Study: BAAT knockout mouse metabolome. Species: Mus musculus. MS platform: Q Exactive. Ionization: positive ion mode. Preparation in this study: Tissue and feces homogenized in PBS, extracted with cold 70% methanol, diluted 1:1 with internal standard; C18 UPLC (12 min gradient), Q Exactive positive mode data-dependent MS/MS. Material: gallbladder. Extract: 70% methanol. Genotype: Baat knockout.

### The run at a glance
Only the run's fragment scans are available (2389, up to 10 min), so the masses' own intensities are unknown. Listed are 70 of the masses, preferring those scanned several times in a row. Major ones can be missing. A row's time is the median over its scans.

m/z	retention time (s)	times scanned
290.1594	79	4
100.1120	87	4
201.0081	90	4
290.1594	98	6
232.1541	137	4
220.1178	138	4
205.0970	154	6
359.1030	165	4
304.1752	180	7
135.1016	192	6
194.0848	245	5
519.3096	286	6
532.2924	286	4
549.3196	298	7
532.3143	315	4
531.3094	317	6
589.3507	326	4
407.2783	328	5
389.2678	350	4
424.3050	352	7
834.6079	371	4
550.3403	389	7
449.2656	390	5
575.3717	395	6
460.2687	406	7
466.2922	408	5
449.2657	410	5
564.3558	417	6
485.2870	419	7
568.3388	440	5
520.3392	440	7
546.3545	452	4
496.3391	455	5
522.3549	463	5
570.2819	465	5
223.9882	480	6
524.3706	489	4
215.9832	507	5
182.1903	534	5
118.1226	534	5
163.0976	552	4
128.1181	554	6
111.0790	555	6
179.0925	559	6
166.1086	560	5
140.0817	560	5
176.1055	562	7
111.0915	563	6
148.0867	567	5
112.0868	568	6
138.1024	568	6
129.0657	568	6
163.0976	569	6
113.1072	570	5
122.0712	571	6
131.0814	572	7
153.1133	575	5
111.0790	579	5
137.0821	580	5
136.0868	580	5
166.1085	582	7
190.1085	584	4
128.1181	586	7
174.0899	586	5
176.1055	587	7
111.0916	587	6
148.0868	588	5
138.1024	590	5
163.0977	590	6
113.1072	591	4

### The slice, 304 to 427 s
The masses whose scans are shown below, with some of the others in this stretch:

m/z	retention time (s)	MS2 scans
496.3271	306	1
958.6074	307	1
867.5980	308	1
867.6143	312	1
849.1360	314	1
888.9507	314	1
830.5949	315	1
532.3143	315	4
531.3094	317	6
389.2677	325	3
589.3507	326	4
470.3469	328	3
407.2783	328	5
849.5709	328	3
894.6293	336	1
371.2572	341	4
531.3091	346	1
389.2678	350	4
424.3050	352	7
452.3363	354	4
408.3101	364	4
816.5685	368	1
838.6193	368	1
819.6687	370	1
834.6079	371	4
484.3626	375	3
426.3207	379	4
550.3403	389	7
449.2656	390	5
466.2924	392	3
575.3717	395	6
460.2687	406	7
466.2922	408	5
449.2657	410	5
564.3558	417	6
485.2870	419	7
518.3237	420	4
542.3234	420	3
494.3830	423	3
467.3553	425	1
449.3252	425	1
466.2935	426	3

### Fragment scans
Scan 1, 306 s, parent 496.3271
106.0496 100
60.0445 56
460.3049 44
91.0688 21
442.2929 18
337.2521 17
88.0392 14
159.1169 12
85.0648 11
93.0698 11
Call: [M+H]+ of C27H45NO7; probably Ser-CA, CC(CCC(=O)NC(CO)C(=O)O)C1CCC2C3C(O)CC4CC(O)CCC4(C)C3CC(O)C12C or a near isomer. Confidence 0.90. Likely class: Steroids and steroid derivatives.
Peak formulas, by exact mass: 460.3049 C27H42NO5+ (loss of 2 H2O) | 442.2929 C24H42O7+• | 337.2521 C24H33O+ | 159.1169 C12H15+ | 106.0496 C3H8NO3+ | 93.0698 C7H9+ | 88.0392 C3H6NO2+ | 85.0648 C5H9O+ | 60.0445 C2H6NO+

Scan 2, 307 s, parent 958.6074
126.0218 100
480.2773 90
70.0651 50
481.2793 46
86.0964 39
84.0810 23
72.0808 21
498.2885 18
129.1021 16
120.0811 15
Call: By mass alone: 129.1021 C6H13N2O+, 120.0811 C8H10N+, 86.0964 C5H12N+, 84.0810 C5H10N+, 72.0808 C4H10N+, 70.0651 C4H8N+. Commonly read as 120.0811 (phenylalanine immonium), 86.0964 (leucine or isoleucine immonium), 84.0810 (lysine or pipecolate immonium), though other structures fit.

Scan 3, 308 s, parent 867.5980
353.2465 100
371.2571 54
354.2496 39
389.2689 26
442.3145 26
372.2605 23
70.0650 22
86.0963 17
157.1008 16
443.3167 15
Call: By mass alone: 157.1008 C12H13+, 86.0963 C5H12N+, 70.0650 C4H8N+. Commonly read as 86.0963 (leucine or isoleucine immonium), 70.0650 (proline immonium), though other structures fit.

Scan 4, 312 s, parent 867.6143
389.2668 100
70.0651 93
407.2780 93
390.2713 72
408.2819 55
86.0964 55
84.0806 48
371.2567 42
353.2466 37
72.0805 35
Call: By mass alone: 86.0964 C5H12N+, 84.0806 C5H10N+, 72.0805 C4H10N+, 70.0651 C4H8N+. Commonly read as 86.0964 (leucine or isoleucine immonium), 84.0806 (lysine or pipecolate immonium), 70.0651 (proline immonium), though other structures fit.

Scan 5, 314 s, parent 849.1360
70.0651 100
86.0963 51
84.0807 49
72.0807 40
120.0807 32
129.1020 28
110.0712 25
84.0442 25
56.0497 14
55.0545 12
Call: By mass alone: 129.1020 C6H13N2O+, 120.0807 C8H10N+, 110.0712 C5H8N3+, 86.0963 C5H12N+, 84.0807 C5H10N+, 84.0442 C4H6NO+, 72.0807 C4H10N+, 70.0651 C4H8N+, 56.0497 C3H6N+, 55.0545 C4H7+. Commonly read as 120.0807 (phenylalanine immonium), 110.0712 (histidine immonium), 86.0963 (leucine or isoleucine immonium), though other structures fit.

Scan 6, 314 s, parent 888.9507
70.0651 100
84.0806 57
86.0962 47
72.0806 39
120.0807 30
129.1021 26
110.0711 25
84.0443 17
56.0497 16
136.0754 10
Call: By mass alone: 136.0754 C8H10NO+, 129.1021 C6H13N2O+, 120.0807 C8H10N+, 110.0711 C5H8N3+, 86.0962 C5H12N+, 84.0806 C5H10N+, 84.0443 C4H6NO+, 72.0806 C4H10N+, 70.0651 C4H8N+, 56.0497 C3H6N+. Commonly read as 120.0807 (phenylalanine immonium), 110.0711 (histidine immonium), 86.0962 (leucine or isoleucine immonium), though other structures fit.

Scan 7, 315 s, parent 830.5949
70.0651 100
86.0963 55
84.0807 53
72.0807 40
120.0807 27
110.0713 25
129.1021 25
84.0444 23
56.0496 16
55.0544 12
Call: By mass alone: 129.1021 C6H13N2O+, 120.0807 C8H10N+, 110.0713 C5H8N3+, 86.0963 C5H12N+, 84.0807 C5H10N+, 84.0444 C4H6NO+, 72.0807 C4H10N+, 70.0651 C4H8N+, 56.0496 C3H6N+, 55.0544 C4H7+. Commonly read as 120.0807 (phenylalanine immonium), 110.0713 (histidine immonium), 86.0963 (leucine or isoleucine immonium), though other structures fit.

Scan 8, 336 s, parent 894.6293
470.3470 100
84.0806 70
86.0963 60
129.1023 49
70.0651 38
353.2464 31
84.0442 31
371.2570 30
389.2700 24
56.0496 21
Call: By mass alone: 129.1023 C6H13N2O+, 86.0963 C5H12N+, 84.0806 C5H10N+, 84.0442 C4H6NO+, 70.0651 C4H8N+, 56.0496 C3H6N+. Commonly read as 86.0963 (leucine or isoleucine immonium), 84.0806 (lysine or pipecolate immonium), 84.0442 (glutamate or glutamine fragment), though other structures fit.

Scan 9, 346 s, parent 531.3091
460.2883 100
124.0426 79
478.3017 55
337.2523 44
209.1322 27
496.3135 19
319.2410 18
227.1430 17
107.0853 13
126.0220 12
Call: C26H47N2O7S+; most likely C26H43NO7S as [M+NH4]+. No structure assigned. Confidence 0.87. Likely class: Steroids and steroid derivatives.
Peak formulas, by exact mass: 496.3135 C26H44N2O7+• | 478.3017 C26H42N2O6+• | 227.1430 C16H19O+ | 126.0220 C2H8NO3S+ | 124.0426 C3H10NO2S+ | 107.0853 C8H11+

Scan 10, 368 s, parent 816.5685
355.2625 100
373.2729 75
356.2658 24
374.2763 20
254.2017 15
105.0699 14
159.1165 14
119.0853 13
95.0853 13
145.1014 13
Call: By mass alone: 159.1165 C12H15+, 145.1014 C11H13+, 119.0853 C9H11+, 105.0699 C8H9+, 95.0853 C7H11+.

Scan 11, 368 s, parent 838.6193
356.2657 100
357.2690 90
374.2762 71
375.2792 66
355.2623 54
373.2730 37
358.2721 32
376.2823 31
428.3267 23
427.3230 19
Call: No confident match or formula.

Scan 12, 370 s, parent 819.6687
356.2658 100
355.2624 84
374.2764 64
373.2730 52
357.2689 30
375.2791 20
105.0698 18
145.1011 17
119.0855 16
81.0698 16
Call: By mass alone: 145.1011 C11H13+, 119.0855 C9H11+, 105.0698 C8H9+, 81.0698 C6H9+.

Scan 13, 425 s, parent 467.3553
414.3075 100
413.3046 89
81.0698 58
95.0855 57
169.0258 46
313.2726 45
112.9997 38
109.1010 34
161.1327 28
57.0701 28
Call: C27H48NO5+; most likely C27H44O5 as [M+NH4]+. No structure assigned. The selected precursor is its M+1 isotope peak. Confidence 0.73.

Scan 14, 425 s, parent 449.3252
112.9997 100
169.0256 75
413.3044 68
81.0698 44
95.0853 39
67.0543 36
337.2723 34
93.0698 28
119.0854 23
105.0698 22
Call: The ion is C27H45O5+. Confidence 0.99. Likely class: Steroids and steroid derivatives.
Peak formulas, by exact mass: 413.3044 C27H41O3+ (loss of 2 H2O) | 337.2723 C21H37O3+ (loss of C6H8O2) | 119.0854 C9H11+ | 105.0698 C8H9+ | 95.0853 C7H11+ | 93.0698 C7H9+ | 81.0698 C6H9+ | 67.0543 C5H7+

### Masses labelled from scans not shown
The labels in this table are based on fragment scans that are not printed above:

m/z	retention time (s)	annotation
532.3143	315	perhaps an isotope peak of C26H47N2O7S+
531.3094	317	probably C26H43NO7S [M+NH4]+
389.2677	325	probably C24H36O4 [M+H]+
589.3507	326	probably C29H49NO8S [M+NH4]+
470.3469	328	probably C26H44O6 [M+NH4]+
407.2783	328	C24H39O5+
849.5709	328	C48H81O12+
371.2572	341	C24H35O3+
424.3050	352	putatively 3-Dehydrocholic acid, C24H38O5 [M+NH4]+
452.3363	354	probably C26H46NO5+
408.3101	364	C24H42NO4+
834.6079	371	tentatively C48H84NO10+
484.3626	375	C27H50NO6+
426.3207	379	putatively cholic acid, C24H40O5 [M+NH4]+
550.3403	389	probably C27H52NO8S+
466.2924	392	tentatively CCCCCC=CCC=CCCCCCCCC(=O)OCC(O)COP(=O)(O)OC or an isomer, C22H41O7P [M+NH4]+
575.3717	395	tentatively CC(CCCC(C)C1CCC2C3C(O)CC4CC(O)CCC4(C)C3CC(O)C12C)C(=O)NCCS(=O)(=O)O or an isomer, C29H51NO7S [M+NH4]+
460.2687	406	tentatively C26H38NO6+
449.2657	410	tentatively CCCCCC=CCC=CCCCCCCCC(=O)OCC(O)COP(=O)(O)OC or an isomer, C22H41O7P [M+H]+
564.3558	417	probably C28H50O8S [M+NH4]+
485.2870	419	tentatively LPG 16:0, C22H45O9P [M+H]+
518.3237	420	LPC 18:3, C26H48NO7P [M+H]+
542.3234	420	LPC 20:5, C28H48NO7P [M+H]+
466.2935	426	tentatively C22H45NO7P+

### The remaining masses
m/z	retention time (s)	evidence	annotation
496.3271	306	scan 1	likely Ser-CA or an isomer, C27H45NO7 [M+H]+
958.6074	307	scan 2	unknown
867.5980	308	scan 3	unknown
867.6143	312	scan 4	unknown
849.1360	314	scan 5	unknown
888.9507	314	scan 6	unknown
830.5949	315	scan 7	unknown
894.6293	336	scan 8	unknown
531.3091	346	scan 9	probably C26H43NO7S [M+NH4]+
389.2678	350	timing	probably [M+H-H2O]+ of the molecule that gives 424.3050 (putatively 3-Dehydrocholic acid)
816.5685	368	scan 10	unknown
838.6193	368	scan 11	unknown
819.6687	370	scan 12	unknown
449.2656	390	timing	probably [M+H]+ of the molecule that gives 466.2924 (tentatively CCCCCC=CCC=CCCCCCCCC(=O)OCC(O)COP(=O)(O)OC or an isomer)
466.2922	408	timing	probably [M+NH4]+ of the molecule that gives 449.2657 (tentatively CCCCCC=CCC=CCCCCCCCC(=O)OCC(O)COP(=O)(O)OC or an isomer)
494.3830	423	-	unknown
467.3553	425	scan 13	perhaps an isotope peak of C27H48NO5+
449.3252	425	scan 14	C27H45O5+

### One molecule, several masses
- At 352 s, 2 masses probably come from one molecule, putatively 3-Dehydrocholic acid (C24H38O5): 424.3050 [M+NH4]+ and 389.2678 [M+H-H2O]+.
- At 392 s, 2 masses probably come from one molecule, tentatively CCCCCC=CCC=CCCCCCCCC(=O)OCC(O)COP(=O)(O)OC or an isomer (C22H41O7P): 466.2924 [M+NH4]+ and 449.2656 [M+H]+.
- At 410 s, 2 masses probably come from one molecule, tentatively CCCCCC=CCC=CCCCCCCCC(=O)OCC(O)COP(=O)(O)OC or an isomer (C22H41O7P): 449.2657 [M+H]+ and 466.2922 [M+NH4]+.